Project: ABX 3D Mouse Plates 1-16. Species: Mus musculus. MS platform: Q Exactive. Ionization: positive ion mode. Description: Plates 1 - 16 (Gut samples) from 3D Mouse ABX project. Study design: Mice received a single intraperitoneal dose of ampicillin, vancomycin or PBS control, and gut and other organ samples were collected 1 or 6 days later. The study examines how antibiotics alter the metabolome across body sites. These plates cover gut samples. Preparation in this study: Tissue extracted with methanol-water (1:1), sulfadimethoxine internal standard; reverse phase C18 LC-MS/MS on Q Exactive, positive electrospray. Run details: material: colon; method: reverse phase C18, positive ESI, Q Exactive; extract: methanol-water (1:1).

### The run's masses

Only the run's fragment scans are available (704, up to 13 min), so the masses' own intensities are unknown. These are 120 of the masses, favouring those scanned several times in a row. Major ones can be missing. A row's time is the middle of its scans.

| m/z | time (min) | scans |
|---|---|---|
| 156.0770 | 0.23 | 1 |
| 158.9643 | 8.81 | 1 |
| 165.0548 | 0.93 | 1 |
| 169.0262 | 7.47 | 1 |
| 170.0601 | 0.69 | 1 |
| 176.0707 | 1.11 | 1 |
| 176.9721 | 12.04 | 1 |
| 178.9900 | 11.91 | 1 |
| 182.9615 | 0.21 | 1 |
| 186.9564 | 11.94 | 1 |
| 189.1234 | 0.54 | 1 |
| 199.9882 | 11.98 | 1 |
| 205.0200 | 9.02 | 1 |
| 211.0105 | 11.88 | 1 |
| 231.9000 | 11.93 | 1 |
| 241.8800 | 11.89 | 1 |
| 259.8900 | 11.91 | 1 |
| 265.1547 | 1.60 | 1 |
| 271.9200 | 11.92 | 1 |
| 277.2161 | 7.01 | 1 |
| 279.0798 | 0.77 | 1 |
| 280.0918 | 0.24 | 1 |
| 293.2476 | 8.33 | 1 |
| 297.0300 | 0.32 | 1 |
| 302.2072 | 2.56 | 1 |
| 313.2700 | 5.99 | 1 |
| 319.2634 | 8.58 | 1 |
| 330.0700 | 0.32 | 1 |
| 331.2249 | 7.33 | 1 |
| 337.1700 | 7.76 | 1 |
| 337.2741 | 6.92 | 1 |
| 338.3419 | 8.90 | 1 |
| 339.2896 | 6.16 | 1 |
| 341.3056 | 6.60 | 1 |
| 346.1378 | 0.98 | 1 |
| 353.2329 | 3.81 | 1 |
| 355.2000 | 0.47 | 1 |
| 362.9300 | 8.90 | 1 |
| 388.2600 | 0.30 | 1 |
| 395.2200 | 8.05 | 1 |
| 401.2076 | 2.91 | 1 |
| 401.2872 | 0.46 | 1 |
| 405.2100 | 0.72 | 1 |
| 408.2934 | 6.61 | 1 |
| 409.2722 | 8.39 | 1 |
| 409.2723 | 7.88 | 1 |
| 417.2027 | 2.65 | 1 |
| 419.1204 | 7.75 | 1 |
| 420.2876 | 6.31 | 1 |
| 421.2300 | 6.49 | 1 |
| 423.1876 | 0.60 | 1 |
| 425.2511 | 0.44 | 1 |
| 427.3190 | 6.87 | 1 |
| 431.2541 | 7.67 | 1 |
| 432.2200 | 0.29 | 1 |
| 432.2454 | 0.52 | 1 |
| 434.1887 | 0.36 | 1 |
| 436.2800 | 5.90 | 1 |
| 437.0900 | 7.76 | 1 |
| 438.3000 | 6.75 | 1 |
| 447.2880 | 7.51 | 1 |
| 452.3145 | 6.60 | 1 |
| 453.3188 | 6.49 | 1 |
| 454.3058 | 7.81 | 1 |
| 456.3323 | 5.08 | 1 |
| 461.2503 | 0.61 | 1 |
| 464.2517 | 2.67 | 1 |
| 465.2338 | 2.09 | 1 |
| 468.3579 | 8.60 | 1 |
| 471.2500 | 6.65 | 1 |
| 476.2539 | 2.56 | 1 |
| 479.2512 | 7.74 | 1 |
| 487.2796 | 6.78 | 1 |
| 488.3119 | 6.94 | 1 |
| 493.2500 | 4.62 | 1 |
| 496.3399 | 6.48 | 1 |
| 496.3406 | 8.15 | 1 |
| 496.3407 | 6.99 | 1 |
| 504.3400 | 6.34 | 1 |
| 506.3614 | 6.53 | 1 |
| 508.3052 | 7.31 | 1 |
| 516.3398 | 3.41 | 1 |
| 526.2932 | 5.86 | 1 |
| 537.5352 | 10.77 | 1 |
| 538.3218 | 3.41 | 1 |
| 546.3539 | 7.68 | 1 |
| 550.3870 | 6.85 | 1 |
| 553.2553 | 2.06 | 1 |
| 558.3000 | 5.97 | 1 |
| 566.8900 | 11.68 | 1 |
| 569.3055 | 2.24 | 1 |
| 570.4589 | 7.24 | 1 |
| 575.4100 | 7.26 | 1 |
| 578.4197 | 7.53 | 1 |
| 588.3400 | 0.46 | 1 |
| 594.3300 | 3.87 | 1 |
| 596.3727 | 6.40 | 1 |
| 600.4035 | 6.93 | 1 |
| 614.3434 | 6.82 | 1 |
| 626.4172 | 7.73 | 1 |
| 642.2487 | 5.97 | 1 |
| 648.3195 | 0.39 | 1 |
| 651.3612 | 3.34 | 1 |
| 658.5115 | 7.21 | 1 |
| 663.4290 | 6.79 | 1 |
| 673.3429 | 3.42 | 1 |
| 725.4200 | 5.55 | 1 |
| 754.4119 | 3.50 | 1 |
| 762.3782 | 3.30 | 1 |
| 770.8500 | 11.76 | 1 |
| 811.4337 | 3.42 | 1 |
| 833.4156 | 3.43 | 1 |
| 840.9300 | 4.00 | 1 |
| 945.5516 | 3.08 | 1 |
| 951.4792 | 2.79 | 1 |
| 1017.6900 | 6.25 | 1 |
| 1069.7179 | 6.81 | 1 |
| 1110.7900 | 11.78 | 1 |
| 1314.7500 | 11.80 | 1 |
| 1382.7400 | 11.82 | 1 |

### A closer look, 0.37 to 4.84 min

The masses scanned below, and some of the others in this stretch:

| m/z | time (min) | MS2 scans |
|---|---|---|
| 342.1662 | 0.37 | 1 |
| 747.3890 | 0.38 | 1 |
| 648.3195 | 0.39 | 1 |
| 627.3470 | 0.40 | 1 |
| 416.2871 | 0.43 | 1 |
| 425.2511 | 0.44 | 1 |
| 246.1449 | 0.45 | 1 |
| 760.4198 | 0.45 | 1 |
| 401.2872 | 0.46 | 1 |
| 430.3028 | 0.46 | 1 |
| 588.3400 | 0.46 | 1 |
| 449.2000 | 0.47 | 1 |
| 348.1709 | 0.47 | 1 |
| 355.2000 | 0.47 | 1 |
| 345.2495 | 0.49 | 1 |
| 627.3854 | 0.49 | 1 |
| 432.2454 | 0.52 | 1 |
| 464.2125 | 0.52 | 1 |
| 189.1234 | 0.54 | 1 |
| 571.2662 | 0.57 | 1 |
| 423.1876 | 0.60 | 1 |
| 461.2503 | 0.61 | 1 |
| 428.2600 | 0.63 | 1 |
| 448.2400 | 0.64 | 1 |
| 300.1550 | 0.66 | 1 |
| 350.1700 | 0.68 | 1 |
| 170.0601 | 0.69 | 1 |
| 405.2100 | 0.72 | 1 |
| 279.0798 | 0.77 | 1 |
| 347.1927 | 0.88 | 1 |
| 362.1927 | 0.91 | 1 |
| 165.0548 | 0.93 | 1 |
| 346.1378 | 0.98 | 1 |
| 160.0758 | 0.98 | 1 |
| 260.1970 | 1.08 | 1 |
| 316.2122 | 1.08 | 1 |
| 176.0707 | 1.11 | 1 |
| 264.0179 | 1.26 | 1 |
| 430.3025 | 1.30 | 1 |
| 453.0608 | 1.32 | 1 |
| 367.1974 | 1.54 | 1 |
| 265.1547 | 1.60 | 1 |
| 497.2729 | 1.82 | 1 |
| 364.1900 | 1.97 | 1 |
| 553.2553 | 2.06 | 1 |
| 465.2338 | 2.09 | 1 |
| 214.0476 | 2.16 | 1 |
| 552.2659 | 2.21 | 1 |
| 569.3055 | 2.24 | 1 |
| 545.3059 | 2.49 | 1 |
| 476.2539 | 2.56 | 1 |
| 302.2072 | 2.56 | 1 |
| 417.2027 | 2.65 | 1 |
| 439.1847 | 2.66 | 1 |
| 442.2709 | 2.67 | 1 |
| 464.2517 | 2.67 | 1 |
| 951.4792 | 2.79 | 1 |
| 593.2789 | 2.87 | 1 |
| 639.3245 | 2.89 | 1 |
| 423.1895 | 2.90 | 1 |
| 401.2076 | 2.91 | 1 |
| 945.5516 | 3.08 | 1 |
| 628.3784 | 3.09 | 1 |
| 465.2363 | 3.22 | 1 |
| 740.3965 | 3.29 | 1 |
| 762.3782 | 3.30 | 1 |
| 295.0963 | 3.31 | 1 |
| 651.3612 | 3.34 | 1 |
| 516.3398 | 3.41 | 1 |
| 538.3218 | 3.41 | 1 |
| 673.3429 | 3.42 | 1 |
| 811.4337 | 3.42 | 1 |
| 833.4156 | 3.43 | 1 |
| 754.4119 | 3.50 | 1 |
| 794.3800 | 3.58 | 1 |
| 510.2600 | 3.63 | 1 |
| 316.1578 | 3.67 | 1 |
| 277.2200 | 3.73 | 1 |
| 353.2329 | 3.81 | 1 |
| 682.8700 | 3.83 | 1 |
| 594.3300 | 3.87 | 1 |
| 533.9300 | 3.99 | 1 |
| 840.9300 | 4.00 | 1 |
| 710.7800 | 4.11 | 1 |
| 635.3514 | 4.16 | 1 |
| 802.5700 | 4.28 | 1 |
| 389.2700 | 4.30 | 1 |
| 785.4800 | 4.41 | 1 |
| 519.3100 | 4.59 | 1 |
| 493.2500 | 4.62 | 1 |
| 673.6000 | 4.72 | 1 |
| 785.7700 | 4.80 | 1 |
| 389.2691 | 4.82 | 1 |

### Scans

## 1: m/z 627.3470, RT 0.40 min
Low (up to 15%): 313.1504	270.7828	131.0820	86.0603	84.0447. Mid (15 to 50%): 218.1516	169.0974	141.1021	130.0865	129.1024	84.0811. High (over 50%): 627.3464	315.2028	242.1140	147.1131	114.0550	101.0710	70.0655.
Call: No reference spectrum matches. Formula: undetermined. Small ions: 169.0974 C8H13N2O2+, 147.1131 C6H15N2O2+, 131.0820 C5H11N2O2+, 130.0865 C6H12NO2+, 129.1024 C6H13N2O+, 114.0550 C5H8NO2+, 101.0710 C4H9N2O+, 86.0603 C4H8NO+, 84.0811 C5H10N+, 84.0447 C4H6NO+, 70.0655 C4H8N+. Commonly read as 84.0811 (lysine or pipecolate immonium), 70.0655 (proline immonium), though other structures fit.

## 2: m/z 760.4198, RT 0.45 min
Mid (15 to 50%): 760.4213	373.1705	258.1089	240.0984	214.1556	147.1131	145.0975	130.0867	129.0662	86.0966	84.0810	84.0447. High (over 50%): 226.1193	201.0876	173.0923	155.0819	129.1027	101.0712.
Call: Ion C32H58N9O12+, likely [M+H]+ of C32H57N9O12; structure open.
Peak formulas, by exact mass:
  760.4213 = C32H58N9O12+ precursor
  258.1089 = C10H16N3O5+
  240.0984 = C10H14N3O4+
  226.1193 = C10H16N3O3+
  214.1556 = C10H20N3O2+
  201.0876 = C8H13N2O4+
  173.0923 = C7H13N2O3+
  155.0819 = C7H11N2O2+
  147.1131 = C6H15N2O2+
  145.0975 = C6H13N2O2+
  130.0867 = C6H12NO2+
  129.1027 = C6H13N2O+
  129.0662 = C5H9N2O2+
  101.0712 = C4H9N2O+
  86.0966 = C5H12N+
  84.0810 = C5H10N+
  84.0447 = C4H6NO+

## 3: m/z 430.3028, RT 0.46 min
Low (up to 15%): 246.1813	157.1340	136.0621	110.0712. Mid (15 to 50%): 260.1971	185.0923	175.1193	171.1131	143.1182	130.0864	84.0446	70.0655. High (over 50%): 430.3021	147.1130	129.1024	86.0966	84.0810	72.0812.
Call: Tentatively CCC(C)C(N)C(=O)NC(C(=O)NC(C)C(=O)NC(CCCCN)C(=O)O)C(C)C or a related isomer (C20H39N5O5, [M+H]+).
Peak formulas, by exact mass:
  430.3021 = C20H40N5O5+ precursor
  260.1971 = C12H26N3O3+ loss of C8H14N2O2
  246.1813 = C11H24N3O3+ loss of C9H16N2O2
  185.0923 = C8H13N2O3+
  175.1193 = C6H15N4O2+
  171.1131 = C8H15N2O2+
  157.1340 = C8H17N2O+
  147.1130 = C6H15N2O2+
  143.1182 = C7H15N2O+
  136.0621 = C5H6N5+
  130.0864 = C6H12NO2+
  129.1024 = C6H13N2O+
  110.0712 = C5H8N3+
  86.0966 = C5H12N+
  84.0810 = C5H10N+
  84.0446 = C4H6NO+
  72.0812 = C4H10N+
  70.0655 = C4H8N+

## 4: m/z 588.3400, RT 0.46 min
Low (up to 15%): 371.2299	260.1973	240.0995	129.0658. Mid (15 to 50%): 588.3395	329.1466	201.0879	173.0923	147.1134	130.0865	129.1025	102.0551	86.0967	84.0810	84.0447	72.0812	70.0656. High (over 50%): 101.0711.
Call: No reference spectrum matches. Tentative formulas, best first: C30H46N5O7+ 0.09. Small ions: 173.0923 C7H13N2O3+, 147.1134 C6H15N2O2+, 130.0865 C6H12NO2+, 129.1025 C6H13N2O+, 129.0658 C5H9N2O2+, 102.0551 C4H8NO2+, 101.0711 C4H9N2O+, 86.0967 C5H12N+, 84.0810 C5H10N+, 84.0447 C4H6NO+, 72.0812 C4H10N+, 70.0656 C4H8N+. Commonly read as 86.0967 (leucine or isoleucine immonium), 84.0810 (lysine or pipecolate immonium), 84.0447 (glutamate or glutamine fragment), though other structures fit.

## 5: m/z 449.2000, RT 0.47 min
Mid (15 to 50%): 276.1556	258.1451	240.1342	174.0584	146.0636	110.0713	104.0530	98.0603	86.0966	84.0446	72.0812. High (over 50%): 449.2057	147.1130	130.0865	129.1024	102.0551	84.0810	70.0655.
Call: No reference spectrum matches. Formula: undetermined. Small ions: 147.1130 C6H15N2O2+, 130.0865 C6H12NO2+, 129.1024 C6H13N2O+, 110.0713 C5H8N3+, 102.0551 C4H8NO2+, 98.0603 C5H8NO+, 86.0966 C5H12N+, 84.0810 C5H10N+, 84.0446 C4H6NO+, 72.0812 C4H10N+, 70.0655 C4H8N+. Commonly read as 110.0713 (histidine immonium), 86.0966 (leucine or isoleucine immonium), 84.0810 (lysine or pipecolate immonium), though other structures fit.

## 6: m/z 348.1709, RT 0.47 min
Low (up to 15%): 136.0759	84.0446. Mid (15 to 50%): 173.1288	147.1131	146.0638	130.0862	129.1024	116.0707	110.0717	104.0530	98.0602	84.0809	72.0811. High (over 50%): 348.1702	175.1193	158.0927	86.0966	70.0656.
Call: Best ion formula, uncertain: C13H26N5O4S+.
Peak formulas, by exact mass:
  348.1702 = C13H26N5O4S+ precursor
  175.1193 = C6H15N4O2+ loss of C7H11NO2S
  173.1288 = C8H17N2O2+ loss of C5H9N3O2S
  158.0927 = C6H12N3O2+ loss of C7H14N2O2S
  147.1131 = C6H15N2O2+
  146.0638 = C6H12NOS+
  136.0759 = C8H10NO+
  130.0862 = C6H12NO2+
  129.1024 = C6H13N2O+
  116.0707 = C5H10NO2+
  110.0717 = C5H8N3+
  104.0530 = C4H10NS+
  98.0602 = C5H8NO+
  86.0966 = C5H12N+
  84.0809 = C5H10N+
  84.0446 = C4H6NO+
  72.0811 = C4H10N+
  70.0656 = C4H8N+

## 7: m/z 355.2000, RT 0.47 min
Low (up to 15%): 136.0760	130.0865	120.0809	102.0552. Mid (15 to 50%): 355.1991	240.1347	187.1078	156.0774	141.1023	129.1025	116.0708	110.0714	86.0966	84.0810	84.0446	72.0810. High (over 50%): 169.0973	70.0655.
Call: Tentatively CC(N)C(=O)N1CCCC1C(=O)NC(C)C(=O)N1CCCC1C(=O)O or a related isomer (C16H26N4O5, [M+H]+).
Peak formulas, by exact mass:
  355.1991 = C16H27N4O5+ precursor
  240.1347 = C11H18N3O3+ loss of C5H9NO2
  187.1078 = C8H15N2O3+ loss of C8H12N2O2
  169.0973 = C8H13N2O2+ loss of C8H14N2O3
  156.0774 = C6H10N3O2+ loss of C10H17NO3
  141.1023 = C7H13N2O+
  136.0760 = C8H10NO+
  130.0865 = C6H12NO2+
  129.1025 = C6H13N2O+
  120.0809 = C8H10N+
  116.0708 = C5H10NO2+
  110.0714 = C5H8N3+
  102.0552 = C4H8NO2+
  86.0966 = C5H12N+
  84.0810 = C5H10N+
  84.0446 = C4H6NO+
  72.0810 = C4H10N+
  70.0655 = C4H8N+

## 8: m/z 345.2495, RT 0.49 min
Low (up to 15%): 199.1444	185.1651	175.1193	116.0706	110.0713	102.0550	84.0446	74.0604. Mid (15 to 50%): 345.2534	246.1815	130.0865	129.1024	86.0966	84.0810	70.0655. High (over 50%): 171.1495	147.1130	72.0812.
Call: Tentatively valylvalyllysine, CC(C)C(N)C(=O)NC(C(=O)NC(CCCCN)C(=O)O)C(C)C or a related isomer (C16H32N4O4, [M+H]+). Class: Polypeptides.
Peak formulas, by exact mass:
  345.2534 = C16H33N4O4+ precursor
  246.1815 = C11H24N3O3+ loss of C5H9NO
  199.1444 = C10H19N2O2+ loss of C6H14N2O2
  185.1651 = C10H21N2O+ loss of C6H12N2O3
  175.1193 = C6H15N4O2+ loss of C10H18O2
  171.1495 = C9H19N2O+ loss of C7H14N2O3
  147.1130 = C6H15N2O2+ loss of C10H18N2O2
  130.0865 = C6H12NO2+
  129.1024 = C6H13N2O+
  110.0713 = C5H8N3+
  102.0550 = C4H8NO2+
  86.0966 = C5H12N+
  84.0810 = C5H10N+
  84.0446 = C4H6NO+
  74.0604 = C3H8NO+
  72.0812 = C4H10N+
  70.0655 = C4H8N+

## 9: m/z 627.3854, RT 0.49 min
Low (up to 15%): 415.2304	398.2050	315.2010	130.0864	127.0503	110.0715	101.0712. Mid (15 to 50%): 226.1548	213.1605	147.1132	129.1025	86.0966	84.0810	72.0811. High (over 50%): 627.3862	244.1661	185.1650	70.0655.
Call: Ion C28H51N8O8+, likely [M+H]+ of C28H50N8O8; structure open.
Peak formulas, by exact mass:
  627.3862 = C28H51N8O8+ precursor
  415.2304 = C17H31N6O6+
  398.2050 = C17H28N5O6+
  244.1661 = C11H22N3O3+
  226.1548 = C11H20N3O2+
  213.1605 = C11H21N2O2+
  185.1650 = C10H21N2O+
  147.1132 = C6H15N2O2+
  130.0864 = C6H12NO2+
  129.1025 = C6H13N2O+
  127.0503 = C5H7N2O2+
  110.0715 = C5H8N3+
  101.0712 = C4H9N2O+
  86.0966 = C5H12N+
  84.0810 = C5H10N+
  72.0811 = C4H10N+
  70.0655 = C4H8N+

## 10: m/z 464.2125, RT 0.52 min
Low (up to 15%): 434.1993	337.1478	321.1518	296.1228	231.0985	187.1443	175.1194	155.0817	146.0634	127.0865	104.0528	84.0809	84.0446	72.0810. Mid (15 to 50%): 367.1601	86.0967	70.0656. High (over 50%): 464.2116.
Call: Ion C19H31N5NaO7+, likely [M+Na]+ of C19H31N5O7; structure open.
Possible structures for C19H31N5O7 [M+Na]+ (probability):
  8% CC(NC(=O)C1CCCN1C(=O)C(C)NC(=O)C(N)CO)C(=O)N1CCCC1C(=O)O (in silico)
  5% CC(N)C(=O)NC(CO)C(=O)N1CCCC1C(=O)NC(C)C(=O)N1CCCC1C(=O)O (in silico)
  87% something else
Peak formulas, by exact mass:
  464.2116 = C19H31N5NaO7+ precursor
  367.1601 = C14H24N4NaO6+ loss of C5H7NO
  337.1478 = C13H22N4NaO5+ loss of C6H9NO2
  296.1228 = C11H19N3NaO5+ loss of C8H12N2O2
  231.0985 = C9H15N2O5+
  187.1443 = C9H19N2O2+
  175.1194 = C6H15N4O2+
  155.0817 = C7H11N2O2+
  127.0865 = C6H11N2O+
  86.0967 = C5H12N+
  84.0809 = C5H10N+
  84.0446 = C4H6NO+
  72.0810 = C4H10N+
  70.0656 = C4H8N+

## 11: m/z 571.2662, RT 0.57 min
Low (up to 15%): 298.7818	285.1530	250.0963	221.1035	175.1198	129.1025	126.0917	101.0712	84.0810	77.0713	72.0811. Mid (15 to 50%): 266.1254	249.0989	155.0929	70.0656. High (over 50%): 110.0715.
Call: Tentatively CSCCC(NC(=O)C(NC(=O)CNC(=O)C(CCC(N)=O)NC(=O)C(N)Cc1cnc[nH]1)C(C)C)C(=O)O or a related isomer (C23H38N8O7S, [M+H]+). Class: Polypeptides.
Peak formulas, by exact mass:
  266.1254 = C11H16N5O3+
  249.0989 = C11H13N4O3+
  221.1035 = C10H13N4O2+
  175.1198 = C6H15N4O2+
  155.0929 = C6H11N4O+
  129.1025 = C6H13N2O+
  126.0917 = C7H12NO+
  110.0715 = C5H8N3+
  101.0712 = C4H9N2O+
  84.0810 = C5H10N+
  77.0713 = C2H9N2O+
  72.0811 = C4H10N+
  70.0656 = C4H8N+

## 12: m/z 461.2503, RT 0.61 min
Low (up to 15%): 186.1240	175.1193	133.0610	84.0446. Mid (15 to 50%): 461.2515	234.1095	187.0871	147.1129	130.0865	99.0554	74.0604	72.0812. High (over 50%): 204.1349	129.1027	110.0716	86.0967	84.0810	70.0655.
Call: Best ion formula, uncertain: C22H33N6O5+. Possibly formed in the source.
Peak formulas, by exact mass:
  461.2515 = C22H33N6O5+ precursor
  234.1095 = C8H16N3O5+
  204.1349 = C8H18N3O3+
  187.0871 = C11H11N2O+
  186.1240 = C8H16N3O2+
  175.1193 = C6H15N4O2+
  147.1129 = C6H15N2O2+
  133.0610 = C4H9N2O3+
  130.0865 = C6H12NO2+
  129.1027 = C6H13N2O+
  110.0716 = C5H8N3+
  99.0554 = C4H7N2O+
  86.0967 = C5H12N+
  84.0810 = C5H10N+
  84.0446 = C4H6NO+
  74.0604 = C3H8NO+
  72.0812 = C4H10N+
  70.0655 = C4H8N+

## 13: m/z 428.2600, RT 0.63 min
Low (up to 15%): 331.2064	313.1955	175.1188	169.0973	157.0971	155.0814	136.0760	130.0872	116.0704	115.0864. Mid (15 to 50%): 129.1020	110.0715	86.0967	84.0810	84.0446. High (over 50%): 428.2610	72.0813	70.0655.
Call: Ion C18H34N7O5+, likely [M+H]+ of C18H33N7O5; structure open.
Possible structures for C18H33N7O5 [M+H]+ (probability):
  10% CC(C)C(N)C(=O)NCC(=O)NC(CCCNC(=N)N)C(=O)N1CCCC1C(=O)O (in silico)
  90% something else
Peak formulas, by exact mass:
  428.2610 = C18H34N7O5+ precursor
  175.1188 = C6H15N4O2+
  169.0973 = C8H13N2O2+
  157.0971 = C7H13N2O2+
  155.0814 = C7H11N2O2+
  136.0760 = C8H10NO+
  130.0872 = C6H12NO2+
  129.1020 = C6H13N2O+
  116.0704 = C5H10NO2+
  115.0864 = C5H11N2O+
  110.0715 = C5H8N3+
  86.0967 = C5H12N+
  84.0810 = C5H10N+
  84.0446 = C4H6NO+
  72.0813 = C4H10N+
  70.0655 = C4H8N+

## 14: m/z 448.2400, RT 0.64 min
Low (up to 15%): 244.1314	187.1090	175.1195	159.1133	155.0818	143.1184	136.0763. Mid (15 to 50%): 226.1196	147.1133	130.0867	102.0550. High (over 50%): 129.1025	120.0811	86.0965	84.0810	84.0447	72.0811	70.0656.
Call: Best ion formula, uncertain: C18H34N5O8+.
Peak formulas, by exact mass:
  226.1196 = C10H16N3O3+
  187.1090 = C8H15N2O3+
  175.1195 = C6H15N4O2+
  159.1133 = C7H15N2O2+
  155.0818 = C7H11N2O2+
  147.1133 = C6H15N2O2+
  143.1184 = C7H15N2O+
  136.0763 = C8H10NO+
  130.0867 = C6H12NO2+
  129.1025 = C6H13N2O+
  120.0811 = C8H10N+
  102.0550 = C4H8NO2+
  86.0965 = C5H12N+
  84.0810 = C5H10N+
  84.0447 = C4H6NO+
  72.0811 = C4H10N+
  70.0656 = C4H8N+

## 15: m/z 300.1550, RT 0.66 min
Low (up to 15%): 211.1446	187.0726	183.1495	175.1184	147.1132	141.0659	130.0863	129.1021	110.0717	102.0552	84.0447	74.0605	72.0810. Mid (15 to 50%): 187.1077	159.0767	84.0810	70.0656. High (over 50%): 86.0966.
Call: The ion is C13H22N3O5+.
Peak formulas, by exact mass:
  211.1446 = C11H19N2O2+ loss of C2H3NO3
  187.1077 = C8H15N2O3+ loss of C5H7NO2
  187.0726 = C7H11N2O4+ loss of C6H11NO
  183.1495 = C10H19N2O+ loss of C3H3NO4
  159.0767 = C6H11N2O3+ loss of C7H11NO2
  129.1021 = C6H13N2O+ loss of C7H9NO4
  110.0717 = C5H8N3+ loss of C8H14O5
  86.0966 = C5H12N+
  84.0810 = C5H10N+
  84.0447 = C4H6NO+
  72.0810 = C4H10N+
  70.0656 = C4H8N+

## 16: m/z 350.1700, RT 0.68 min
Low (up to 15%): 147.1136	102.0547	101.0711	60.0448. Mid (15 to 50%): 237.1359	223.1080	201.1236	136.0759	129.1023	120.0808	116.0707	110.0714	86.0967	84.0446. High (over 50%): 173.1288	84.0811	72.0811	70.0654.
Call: Best ion formula, uncertain: C17H24N3O5+. This scan alone may not settle the call.
Possible structures for C17H23N3O5 [M+H]+ (probability):
  41% Pro-Tyr-Ala, CC(NC(=O)C(Cc1ccc(O)cc1)NC(=O)C1CCCN1)C(=O)O
  59% something else
Peak formulas, by exact mass:
  237.1359 = C13H19NO3+•
  223.1080 = C11H15N2O3+ loss of C6H9NO2
  201.1236 = C9H17N2O3+ loss of C8H7NO2
  173.1288 = C8H17N2O2+ loss of C9H7NO3
  147.1136 = C6H15N2O2+
  136.0759 = C8H10NO+
  129.1023 = C6H13N2O+
  120.0808 = C8H10N+
  116.0707 = C5H10NO2+
  110.0714 = C5H8N3+
  102.0547 = C4H8NO2+
  101.0711 = C4H9N2O+
  86.0967 = C5H12N+
  84.0811 = C5H10N+
  84.0446 = C4H6NO+
  72.0811 = C4H10N+
  70.0654 = C4H8N+
  60.0448 = C2H6NO+

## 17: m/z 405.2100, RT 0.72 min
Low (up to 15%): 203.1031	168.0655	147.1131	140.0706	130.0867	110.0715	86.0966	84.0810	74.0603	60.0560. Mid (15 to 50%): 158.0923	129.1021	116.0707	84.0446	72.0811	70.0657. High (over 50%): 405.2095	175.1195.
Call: Ion C15H29N6O7+, likely [M+H]+ of C15H28N6O7; structure open.
Possible structures for C15H28N6O7 [M+H]+ (probability):
  50% Thr-Glu-Arg, CC(O)C(N)C(=O)NC(CCC(=O)O)C(=O)NC(CCCN=C(N)N)C(=O)O
  50% something else
Peak formulas, by exact mass:
  405.2095 = C15H29N6O7+ precursor
  203.1031 = C8H15N2O4+
  175.1195 = C6H15N4O2+
  168.0655 = C8H10NO3+
  158.0923 = C6H12N3O2+
  147.1131 = C6H15N2O2+
  140.0706 = C7H10NO2+
  130.0867 = C6H12NO2+
  129.1021 = C6H13N2O+
  116.0707 = C5H10NO2+
  110.0715 = C5H8N3+
  86.0966 = C5H12N+
  84.0810 = C5H10N+
  84.0446 = C4H6NO+
  74.0603 = C3H8NO+
  72.0811 = C4H10N+
  70.0657 = C4H8N+

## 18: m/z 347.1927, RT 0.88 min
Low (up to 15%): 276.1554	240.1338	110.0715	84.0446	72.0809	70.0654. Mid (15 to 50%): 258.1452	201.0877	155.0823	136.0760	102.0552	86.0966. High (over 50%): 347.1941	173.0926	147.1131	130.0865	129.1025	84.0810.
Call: Level 3: related to the [M+H]+ ion of alanylprolyllysine, CC(N)C(=O)N1CCCC1C(=O)NC(CCCCN)C(=O)O, with +O2 (+31.9898 Da). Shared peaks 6, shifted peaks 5. Likely C14H26N4O6, observed as [M+H]+. The link is tentative.
Peak formulas, by exact mass:
  347.1941 = C14H27N4O6+ precursor
  276.1554 = C11H22N3O5+ loss of C3H5NO
  258.1452 = C11H20N3O4+ loss of C3H7NO2
  201.0877 = C8H13N2O4+ loss of C6H14N2O2
  173.0926 = C7H13N2O3+ loss of C7H14N2O3
  147.1131 = C6H15N2O2+
  130.0865 = C6H12NO2+
  129.1025 = C6H13N2O+
  102.0552 = C4H8NO2+
  84.0810 = C5H10N+
  70.0654 = C4H8N+

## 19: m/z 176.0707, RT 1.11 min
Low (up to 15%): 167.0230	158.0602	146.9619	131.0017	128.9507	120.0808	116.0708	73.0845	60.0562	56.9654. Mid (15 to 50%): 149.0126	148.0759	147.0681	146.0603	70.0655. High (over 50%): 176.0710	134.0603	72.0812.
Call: The ion is C10H10NO2+. Class: Indoles and derivatives.
Peak formulas, by exact mass:
  176.0710 = C10H10NO2+ precursor
  158.0602 = C10H8NO+ loss of H2O
  148.0759 = C9H10NO+ loss of CO
  147.0681 = C9H9NO+•
  146.0603 = C9H8NO+ loss of CH2O
  134.0603 = C8H8NO+ loss of C2H2O
  120.0808 = C8H10N+ loss of C2O2

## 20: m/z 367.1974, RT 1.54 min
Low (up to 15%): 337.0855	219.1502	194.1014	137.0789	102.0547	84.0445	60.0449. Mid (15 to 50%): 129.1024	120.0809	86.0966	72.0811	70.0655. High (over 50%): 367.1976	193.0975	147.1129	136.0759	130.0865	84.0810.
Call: Ion C17H27N4O5+, likely [M+H]+ of C17H26N4O5; structure open.
Possible structures for C17H26N4O5 [M+H]+ (probability):
  48% Gly-Tyr-Lys, NCCCCC(NC(=O)C(Cc1ccc(O)cc1)NC(=O)CN)C(=O)O
  5% tyrosylglycyllysine, NCCCCC(NC(=O)CNC(=O)C(N)Cc1ccc(O)cc1)C(=O)O
  47% something else
Peak formulas, by exact mass:
  367.1976 = C17H27N4O5+ precursor
  219.1502 = C13H19N2O+ loss of C4H8N2O4
  193.0975 = C10H13N2O2+ loss of C7H14N2O3
  147.1129 = C6H15N2O2+
  136.0759 = C8H10NO+
  130.0865 = C6H12NO2+
  129.1024 = C6H13N2O+
  120.0809 = C8H10N+
  102.0547 = C4H8NO2+
  86.0966 = C5H12N+
  84.0810 = C5H10N+
  84.0445 = C4H6NO+
  72.0811 = C4H10N+
  70.0655 = C4H8N+
  60.0449 = C2H6NO+

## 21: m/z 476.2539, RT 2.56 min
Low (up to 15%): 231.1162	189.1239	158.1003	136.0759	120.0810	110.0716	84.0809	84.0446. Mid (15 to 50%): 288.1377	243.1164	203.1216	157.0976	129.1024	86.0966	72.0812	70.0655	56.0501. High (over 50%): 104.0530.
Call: Ion C20H38N5O6S+, likely [M+H]+ of C20H37N5O6S; structure open.
Peak formulas, by exact mass:
  288.1377 = C12H22N3O3S+ loss of C8H16N2O3
  231.1162 = C10H19N2O2S+
  203.1216 = C9H19N2OS+
  189.1239 = C8H17N2O3+
  157.0976 = C7H13N2O2+
  136.0759 = C8H10NO+
  129.1024 = C6H13N2O+
  120.0810 = C8H10N+
  110.0716 = C5H8N3+
  104.0530 = C4H10NS+
  86.0966 = C5H12N+
  84.0809 = C5H10N+
  84.0446 = C4H6NO+
  72.0812 = C4H10N+
  70.0655 = C4H8N+
  56.0501 = C3H6N+

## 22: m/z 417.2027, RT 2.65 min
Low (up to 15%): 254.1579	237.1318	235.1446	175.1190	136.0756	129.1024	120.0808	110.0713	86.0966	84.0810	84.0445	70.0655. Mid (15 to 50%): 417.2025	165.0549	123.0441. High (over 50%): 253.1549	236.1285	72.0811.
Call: Ion C22H29N2O6+, likely [M+H]+ of C22H28N2O6; structure open.
Possible structures for C22H28N2O6 [M+H]+ (probability):
  20% O=C(CCc1ccc(O)c(O)c1)NCCCCNC(=O)CCc1ccc(O)c(O)c1 (in silico)
  4% O=C(CCc1ccc(O)cc1O)NCCCCNC(=O)CCc1ccc(O)cc1O
  76% something else
Peak formulas, by exact mass:
  417.2025 = C22H29N2O6+ precursor
  253.1549 = C13H21N2O3+ loss of C9H8O3
  236.1285 = C13H18NO3+ loss of C9H11NO3
  235.1446 = C13H19N2O2+ loss of C9H10O4
  165.0549 = C9H9O3+
  123.0441 = C7H7O2+
  86.0966 = C5H12N+
  84.0810 = C5H10N+
  72.0811 = C4H10N+
  70.0655 = C4H8N+

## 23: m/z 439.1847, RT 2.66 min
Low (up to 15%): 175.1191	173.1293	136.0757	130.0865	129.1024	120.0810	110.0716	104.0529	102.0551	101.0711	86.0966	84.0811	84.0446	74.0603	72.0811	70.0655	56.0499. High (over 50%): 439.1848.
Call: Comes out with scan 22, and together they fit one molecule, C22H28N2O6, as [M+H]+ there and [M+Na]+ here. So this ion is probably C22H28N2NaO6+.
Peak formulas, by exact mass:
  439.1848 = C22H28N2NaO6+ precursor
  173.1293 = C8H17N2O2+
  136.0757 = C8H10NO+
  130.0865 = C6H12NO2+
  129.1024 = C6H13N2O+
  120.0810 = C8H10N+
  102.0551 = C4H8NO2+
  101.0711 = C4H9N2O+
  86.0966 = C5H12N+
  84.0811 = C5H10N+
  84.0446 = C4H6NO+
  74.0603 = C3H8NO+
  72.0811 = C4H10N+
  70.0655 = C4H8N+
  56.0499 = C3H6N+

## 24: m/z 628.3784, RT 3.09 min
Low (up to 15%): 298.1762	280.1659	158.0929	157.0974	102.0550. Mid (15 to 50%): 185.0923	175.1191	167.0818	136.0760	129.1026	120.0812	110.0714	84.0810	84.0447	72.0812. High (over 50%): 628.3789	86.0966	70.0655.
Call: Best ion formula, uncertain: C27H50N9O8+. This scan alone may not settle the call.
Peak formulas, by exact mass:
  628.3789 = C27H50N9O8+ precursor
  298.1762 = C14H24N3O4+
  280.1659 = C14H22N3O3+
  185.0923 = C8H13N2O3+
  175.1191 = C6H15N4O2+
  167.0818 = C8H11N2O2+
  158.0929 = C6H12N3O2+
  157.0974 = C7H13N2O2+
  136.0760 = C8H10NO+
  129.1026 = C6H13N2O+
  120.0812 = C8H10N+
  110.0714 = C5H8N3+
  102.0550 = C4H8NO2+
  86.0966 = C5H12N+
  84.0810 = C5H10N+
  84.0447 = C4H6NO+
  72.0812 = C4H10N+
  70.0655 = C4H8N+

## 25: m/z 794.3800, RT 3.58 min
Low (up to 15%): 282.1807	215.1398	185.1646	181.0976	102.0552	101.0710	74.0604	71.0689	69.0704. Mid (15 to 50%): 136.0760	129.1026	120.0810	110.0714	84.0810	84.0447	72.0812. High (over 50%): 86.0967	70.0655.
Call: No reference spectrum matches. Formula: undetermined. Small ions: 136.0760 C8H10NO+, 129.1026 C6H13N2O+, 120.0810 C8H10N+, 110.0714 C5H8N3+, 102.0552 C4H8NO2+, 101.0710 C4H9N2O+, 86.0967 C5H12N+, 84.0810 C5H10N+, 84.0447 C4H6NO+, 72.0812 C4H10N+, 70.0655 C4H8N+. Commonly read as 136.0760 (tyrosine immonium), 120.0810 (phenylalanine immonium), 110.0714 (histidine immonium), though other structures fit.

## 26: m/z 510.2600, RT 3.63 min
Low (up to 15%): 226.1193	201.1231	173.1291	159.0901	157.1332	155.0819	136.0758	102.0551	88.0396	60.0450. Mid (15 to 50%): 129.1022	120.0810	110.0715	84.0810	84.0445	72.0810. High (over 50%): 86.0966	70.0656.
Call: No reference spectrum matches. Tentative formulas, best first: C28H36N3O6+ 0.40. Small ions: 155.0819 C7H11N2O2+, 136.0758 C8H10NO+, 120.0810 C8H10N+, 110.0715 C5H8N3+, 102.0551 C4H8NO2+, 86.0966 C5H12N+, 84.0810 C5H10N+, 84.0445 C4H6NO+, 72.0810 C4H10N+, 70.0656 C4H8N+. Commonly read as 120.0810 (phenylalanine immonium), 110.0715 (histidine immonium), 86.0966 (leucine or isoleucine immonium), though other structures fit.

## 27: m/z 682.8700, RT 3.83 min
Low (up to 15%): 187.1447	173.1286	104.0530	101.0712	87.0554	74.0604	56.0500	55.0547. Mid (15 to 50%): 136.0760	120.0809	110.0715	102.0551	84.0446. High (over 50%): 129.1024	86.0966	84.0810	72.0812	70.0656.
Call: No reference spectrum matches. Formula: undetermined. Small ions: 136.0760 C8H10NO+, 129.1024 C6H13N2O+, 120.0809 C8H10N+, 110.0715 C5H8N3+, 102.0551 C4H8NO2+, 101.0712 C4H9N2O+, 87.0554 C3H7N2O+, 86.0966 C5H12N+, 84.0810 C5H10N+, 84.0446 C4H6NO+, 74.0604 C3H8NO+, 72.0812 C4H10N+, 70.0656 C4H8N+, 56.0500 C3H6N+, 55.0547 C4H7+. Commonly read as 136.0760 (tyrosine immonium), 120.0809 (phenylalanine immonium), 110.0715 (histidine immonium), though other structures fit.

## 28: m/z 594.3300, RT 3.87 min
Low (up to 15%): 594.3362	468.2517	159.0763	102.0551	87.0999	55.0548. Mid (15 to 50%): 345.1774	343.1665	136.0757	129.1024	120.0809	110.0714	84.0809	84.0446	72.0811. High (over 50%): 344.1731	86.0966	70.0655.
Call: Ion C29H48N5O6S+, likely [M+H]+ of C29H47N5O6S; structure open.
Peak formulas, by exact mass:
  594.3362 = C29H48N5O6S+ precursor
  344.1731 = C17H22N5O3+
  159.0763 = C6H11N2O3+
  136.0757 = C8H10NO+
  129.1024 = C6H13N2O+
  120.0809 = C8H10N+
  110.0714 = C5H8N3+
  102.0551 = C4H8NO2+
  86.0966 = C5H12N+
  84.0809 = C5H10N+
  84.0446 = C4H6NO+
  72.0811 = C4H10N+
  70.0655 = C4H8N+
  55.0548 = C4H7+

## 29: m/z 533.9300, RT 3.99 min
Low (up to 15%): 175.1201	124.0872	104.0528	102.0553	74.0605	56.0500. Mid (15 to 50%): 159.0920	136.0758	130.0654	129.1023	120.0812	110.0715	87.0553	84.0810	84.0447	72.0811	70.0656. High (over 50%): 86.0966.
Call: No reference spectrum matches. Formula: undetermined. Small ions: 159.0920 C10H11N2+, 136.0758 C8H10NO+, 130.0654 C9H8N+, 129.1023 C6H13N2O+, 124.0872 C6H10N3+, 120.0812 C8H10N+, 110.0715 C5H8N3+, 102.0553 C4H8NO2+, 87.0553 C3H7N2O+, 86.0966 C5H12N+, 84.0810 C5H10N+, 84.0447 C4H6NO+, 74.0605 C3H8NO+, 72.0811 C4H10N+, 70.0656 C4H8N+, 56.0500 C3H6N+. Commonly read as 159.0920 (tryptophan immonium), 136.0758 (tyrosine immonium), 130.0654 (indole methylene), though other structures fit.

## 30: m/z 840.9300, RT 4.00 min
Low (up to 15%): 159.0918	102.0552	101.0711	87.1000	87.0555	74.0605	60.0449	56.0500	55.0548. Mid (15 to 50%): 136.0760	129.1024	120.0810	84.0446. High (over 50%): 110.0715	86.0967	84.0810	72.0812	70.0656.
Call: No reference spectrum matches. Formula: undetermined. Small ions: 136.0760 C8H10NO+, 129.1024 C6H13N2O+, 120.0810 C8H10N+, 110.0715 C5H8N3+, 102.0552 C4H8NO2+, 101.0711 C4H9N2O+, 87.0555 C3H7N2O+, 86.0967 C5H12N+, 84.0810 C5H10N+, 84.0446 C4H6NO+, 74.0605 C3H8NO+, 72.0812 C4H10N+, 70.0656 C4H8N+, 60.0449 C2H6NO+, 56.0500 C3H6N+. Commonly read as 136.0760 (tyrosine immonium), 120.0810 (phenylalanine immonium), 110.0715 (histidine immonium), though other structures fit.

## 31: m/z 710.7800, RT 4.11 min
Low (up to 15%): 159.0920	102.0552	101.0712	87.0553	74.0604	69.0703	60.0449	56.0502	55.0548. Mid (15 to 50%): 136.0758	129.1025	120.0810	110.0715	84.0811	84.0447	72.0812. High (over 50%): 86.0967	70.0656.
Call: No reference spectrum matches. Formula: undetermined. Small ions: 159.0920 C10H11N2+, 136.0758 C8H10NO+, 129.1025 C6H13N2O+, 120.0810 C8H10N+, 110.0715 C5H8N3+, 102.0552 C4H8NO2+, 101.0712 C4H9N2O+, 87.0553 C3H7N2O+, 86.0967 C5H12N+, 84.0811 C5H10N+, 84.0447 C4H6NO+, 74.0604 C3H8NO+, 72.0812 C4H10N+, 70.0656 C4H8N+, 69.0703 C5H9+, 60.0449 C2H6NO+, 56.0502 C3H6N+, 55.0548 C4H7+. Commonly read as 136.0758 (tyrosine immonium), 120.0810 (phenylalanine immonium), 110.0715 (histidine immonium), though other structures fit.

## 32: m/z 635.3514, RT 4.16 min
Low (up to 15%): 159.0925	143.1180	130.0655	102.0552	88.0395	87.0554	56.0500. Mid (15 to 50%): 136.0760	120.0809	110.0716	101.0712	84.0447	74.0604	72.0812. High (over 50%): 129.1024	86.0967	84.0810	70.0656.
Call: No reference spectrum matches. Formula: undetermined. Small ions: 159.0925 C10H11N2+, 143.1180 C7H15N2O+, 136.0760 C8H10NO+, 130.0655 C9H8N+, 129.1024 C6H13N2O+, 120.0809 C8H10N+, 110.0716 C5H8N3+, 102.0552 C4H8NO2+, 101.0712 C4H9N2O+, 88.0395 C3H6NO2+, 87.0554 C3H7N2O+, 86.0967 C5H12N+, 84.0810 C5H10N+, 84.0447 C4H6NO+, 74.0604 C3H8NO+, 72.0812 C4H10N+, 70.0656 C4H8N+, 56.0500 C3H6N+. Commonly read as 136.0760 (tyrosine immonium), 120.0809 (phenylalanine immonium), 110.0716 (histidine immonium), though other structures fit.

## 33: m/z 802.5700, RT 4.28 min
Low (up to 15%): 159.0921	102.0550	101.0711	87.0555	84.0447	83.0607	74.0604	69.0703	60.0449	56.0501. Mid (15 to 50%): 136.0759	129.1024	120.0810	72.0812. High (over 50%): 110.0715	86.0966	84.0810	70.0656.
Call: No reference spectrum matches. Formula: undetermined. Small ions: 159.0921 C10H11N2+, 136.0759 C8H10NO+, 129.1024 C6H13N2O+, 120.0810 C8H10N+, 110.0715 C5H8N3+, 102.0550 C4H8NO2+, 101.0711 C4H9N2O+, 87.0555 C3H7N2O+, 86.0966 C5H12N+, 84.0810 C5H10N+, 84.0447 C4H6NO+, 74.0604 C3H8NO+, 72.0812 C4H10N+, 70.0656 C4H8N+, 69.0703 C5H9+, 60.0449 C2H6NO+, 56.0501 C3H6N+. Commonly read as 136.0759 (tyrosine immonium), 120.0810 (phenylalanine immonium), 110.0715 (histidine immonium), though other structures fit.

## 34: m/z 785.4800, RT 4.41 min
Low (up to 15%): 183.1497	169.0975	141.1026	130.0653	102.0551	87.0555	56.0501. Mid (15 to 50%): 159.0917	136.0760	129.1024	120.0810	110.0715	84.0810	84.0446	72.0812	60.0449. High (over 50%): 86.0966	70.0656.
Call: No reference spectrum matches. Formula: undetermined. Small ions: 169.0975 C8H13N2O2+, 159.0917 C10H11N2+, 141.1026 C7H13N2O+, 136.0760 C8H10NO+, 130.0653 C9H8N+, 129.1024 C6H13N2O+, 120.0810 C8H10N+, 110.0715 C5H8N3+, 102.0551 C4H8NO2+, 87.0555 C3H7N2O+, 86.0966 C5H12N+, 84.0810 C5H10N+, 84.0446 C4H6NO+, 72.0812 C4H10N+, 70.0656 C4H8N+, 60.0449 C2H6NO+, 56.0501 C3H6N+. Commonly read as 159.0917 (tryptophan immonium), 136.0760 (tyrosine immonium), 120.0810 (phenylalanine immonium), though other structures fit.

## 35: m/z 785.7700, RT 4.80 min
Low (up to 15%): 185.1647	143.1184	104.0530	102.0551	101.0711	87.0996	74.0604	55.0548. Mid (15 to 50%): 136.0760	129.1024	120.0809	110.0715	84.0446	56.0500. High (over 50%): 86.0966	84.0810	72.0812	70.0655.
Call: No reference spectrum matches. Formula: undetermined. Small ions: 143.1184 C7H15N2O+, 136.0760 C8H10NO+, 129.1024 C6H13N2O+, 120.0809 C8H10N+, 110.0715 C5H8N3+, 102.0551 C4H8NO2+, 101.0711 C4H9N2O+, 86.0966 C5H12N+, 84.0810 C5H10N+, 84.0446 C4H6NO+, 74.0604 C3H8NO+, 72.0812 C4H10N+, 70.0655 C4H8N+, 56.0500 C3H6N+, 55.0548 C4H7+. Commonly read as 136.0760 (tyrosine immonium), 120.0809 (phenylalanine immonium), 110.0715 (histidine immonium), though other structures fit.

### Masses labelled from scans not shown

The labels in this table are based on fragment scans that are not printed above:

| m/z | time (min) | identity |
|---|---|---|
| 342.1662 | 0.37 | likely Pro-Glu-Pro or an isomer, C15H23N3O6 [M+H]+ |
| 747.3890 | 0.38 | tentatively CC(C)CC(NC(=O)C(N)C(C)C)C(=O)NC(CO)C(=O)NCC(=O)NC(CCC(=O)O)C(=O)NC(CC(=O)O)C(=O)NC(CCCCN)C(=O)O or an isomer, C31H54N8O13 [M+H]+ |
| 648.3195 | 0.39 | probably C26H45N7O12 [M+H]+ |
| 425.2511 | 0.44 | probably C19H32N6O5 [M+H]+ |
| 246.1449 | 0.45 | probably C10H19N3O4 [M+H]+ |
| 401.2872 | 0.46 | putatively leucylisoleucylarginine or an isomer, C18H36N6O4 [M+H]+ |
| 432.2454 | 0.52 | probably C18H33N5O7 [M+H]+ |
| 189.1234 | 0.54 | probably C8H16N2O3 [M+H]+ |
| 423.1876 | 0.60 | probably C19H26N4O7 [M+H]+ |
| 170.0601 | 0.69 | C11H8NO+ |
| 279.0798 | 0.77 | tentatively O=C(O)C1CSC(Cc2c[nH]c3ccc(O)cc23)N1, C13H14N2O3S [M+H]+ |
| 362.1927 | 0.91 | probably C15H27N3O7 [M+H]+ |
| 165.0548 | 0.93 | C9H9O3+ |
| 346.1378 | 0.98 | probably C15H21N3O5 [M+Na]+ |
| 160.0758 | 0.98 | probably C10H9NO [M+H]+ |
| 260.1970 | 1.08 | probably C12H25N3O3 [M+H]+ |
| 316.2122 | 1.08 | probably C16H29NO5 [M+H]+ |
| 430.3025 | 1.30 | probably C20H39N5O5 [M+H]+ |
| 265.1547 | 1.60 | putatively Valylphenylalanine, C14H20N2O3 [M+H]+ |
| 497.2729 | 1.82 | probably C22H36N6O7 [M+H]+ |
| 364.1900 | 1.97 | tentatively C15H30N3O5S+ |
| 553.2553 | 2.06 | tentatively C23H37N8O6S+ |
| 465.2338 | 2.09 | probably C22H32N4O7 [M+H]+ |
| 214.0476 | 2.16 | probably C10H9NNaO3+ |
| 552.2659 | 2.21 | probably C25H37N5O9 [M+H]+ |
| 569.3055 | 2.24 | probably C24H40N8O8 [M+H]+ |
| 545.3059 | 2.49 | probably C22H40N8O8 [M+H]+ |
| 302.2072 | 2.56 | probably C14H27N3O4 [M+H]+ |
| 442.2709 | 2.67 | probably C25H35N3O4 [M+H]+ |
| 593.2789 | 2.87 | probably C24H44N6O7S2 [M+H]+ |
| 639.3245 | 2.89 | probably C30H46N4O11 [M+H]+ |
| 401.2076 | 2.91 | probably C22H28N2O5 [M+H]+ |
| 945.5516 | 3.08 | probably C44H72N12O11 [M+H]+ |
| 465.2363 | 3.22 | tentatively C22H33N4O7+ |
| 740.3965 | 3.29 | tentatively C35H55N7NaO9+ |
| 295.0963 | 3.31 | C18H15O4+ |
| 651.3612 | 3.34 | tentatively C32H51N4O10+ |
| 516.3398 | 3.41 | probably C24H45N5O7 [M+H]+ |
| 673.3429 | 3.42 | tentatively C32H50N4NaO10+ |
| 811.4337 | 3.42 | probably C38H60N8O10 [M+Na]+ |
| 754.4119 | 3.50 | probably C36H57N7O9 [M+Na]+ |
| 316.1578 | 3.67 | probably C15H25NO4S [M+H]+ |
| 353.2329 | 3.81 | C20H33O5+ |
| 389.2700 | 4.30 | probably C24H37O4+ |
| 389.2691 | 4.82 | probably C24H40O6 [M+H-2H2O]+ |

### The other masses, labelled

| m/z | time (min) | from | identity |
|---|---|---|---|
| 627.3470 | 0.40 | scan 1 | unlabelled |
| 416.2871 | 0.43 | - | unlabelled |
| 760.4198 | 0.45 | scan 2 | probably C32H57N9O12 [M+H]+ |
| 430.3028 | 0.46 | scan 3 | tentatively CCC(C)C(N)C(=O)NC(C(=O)NC(C)C(=O)NC(CCCCN)C(=O)O)C(C)C or an isomer, C20H39N5O5 [M+H]+ |
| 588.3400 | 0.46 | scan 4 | unlabelled |
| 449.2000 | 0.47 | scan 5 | unlabelled |
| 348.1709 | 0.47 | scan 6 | tentatively C13H26N5O4S+ |
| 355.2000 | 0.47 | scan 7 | tentatively CC(N)C(=O)N1CCCC1C(=O)NC(C)C(=O)N1CCCC1C(=O)O or an isomer, C16H26N4O5 [M+H]+ |
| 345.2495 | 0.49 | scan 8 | tentatively valylvalyllysine or an isomer, C16H32N4O4 [M+H]+ |
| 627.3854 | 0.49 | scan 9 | probably C28H50N8O8 [M+H]+ |
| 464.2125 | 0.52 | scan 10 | probably C19H31N5O7 [M+Na]+ |
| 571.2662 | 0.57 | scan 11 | tentatively CSCCC(NC(=O)C(NC(=O)CNC(=O)C(CCC(N)=O)NC(=O)C(N)Cc1cnc[nH]1)C(C)C)C(=O)O or an isomer, C23H38N8O7S [M+H]+ |
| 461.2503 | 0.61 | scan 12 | tentatively C22H33N6O5+ |
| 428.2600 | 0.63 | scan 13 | probably C18H33N7O5 [M+H]+ |
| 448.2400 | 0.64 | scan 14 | tentatively C18H34N5O8+ |
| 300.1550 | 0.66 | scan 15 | C13H22N3O5+ |
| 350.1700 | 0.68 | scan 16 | tentatively C17H24N3O5+ |
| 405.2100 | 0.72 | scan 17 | probably C15H28N6O7 [M+H]+ |
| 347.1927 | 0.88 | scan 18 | probably C14H26N4O6 [M+H]+ |
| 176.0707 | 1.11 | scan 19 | C10H10NO2+ |
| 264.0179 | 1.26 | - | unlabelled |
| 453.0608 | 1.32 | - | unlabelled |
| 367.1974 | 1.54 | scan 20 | probably C17H26N4O5 [M+H]+ |
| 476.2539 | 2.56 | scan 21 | probably C20H37N5O6S [M+H]+ |
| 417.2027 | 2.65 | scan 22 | probably C22H28N2O6 [M+H]+ |
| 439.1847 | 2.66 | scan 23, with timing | probably [M+Na]+ of the molecule that gives 417.2027 (C22H28N2O6) |
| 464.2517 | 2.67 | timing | probably [M+Na]+ of the molecule that gives 442.2709 (C25H35N3O4) |
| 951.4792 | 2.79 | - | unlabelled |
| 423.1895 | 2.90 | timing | probably [M+Na]+ of the molecule that gives 401.2076 (C22H28N2O5) |
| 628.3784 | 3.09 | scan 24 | tentatively C27H50N9O8+ |
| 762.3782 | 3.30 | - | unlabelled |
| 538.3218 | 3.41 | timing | probably [M+Na]+ of the molecule that gives 516.3398 (C24H45N5O7) |
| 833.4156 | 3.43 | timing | probably [M+2Na-H]+ of the molecule that gives 811.4337 (C38H60N8O10) |
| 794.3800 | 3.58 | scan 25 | unlabelled |
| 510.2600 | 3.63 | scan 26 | unlabelled |
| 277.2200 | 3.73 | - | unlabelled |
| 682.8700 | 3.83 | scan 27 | unlabelled |
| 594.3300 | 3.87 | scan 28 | probably C29H47N5O6S [M+H]+ |
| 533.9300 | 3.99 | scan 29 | unlabelled |
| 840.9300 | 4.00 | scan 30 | unlabelled |
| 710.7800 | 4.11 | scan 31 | unlabelled |
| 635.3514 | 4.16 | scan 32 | unlabelled |
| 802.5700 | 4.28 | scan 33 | unlabelled |
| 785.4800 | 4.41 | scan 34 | unlabelled |
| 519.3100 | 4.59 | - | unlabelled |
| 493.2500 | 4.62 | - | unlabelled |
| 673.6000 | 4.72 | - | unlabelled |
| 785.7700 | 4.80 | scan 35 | unlabelled |

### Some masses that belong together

- At 2.65 min, 2 masses probably come from one molecule, C22H28N2O6: 417.2027 [M+H]+ and 439.1847 [M+Na]+.
- At 2.67 min, 2 masses probably come from one molecule, C25H35N3O4: 442.2709 [M+H]+ and 464.2517 [M+Na]+.
- At 2.91 min, 2 masses probably come from one molecule, C22H28N2O5: 401.2076 [M+H]+ and 423.1895 [M+Na]+.
- At 3.41 min, 2 masses probably come from one molecule, C24H45N5O7: 516.3398 [M+H]+ and 538.3218 [M+Na]+.
- At 3.42 min, 2 masses probably come from one molecule, C38H60N8O10: 811.4337 [M+Na]+ and 833.4156 [M+2Na-H]+.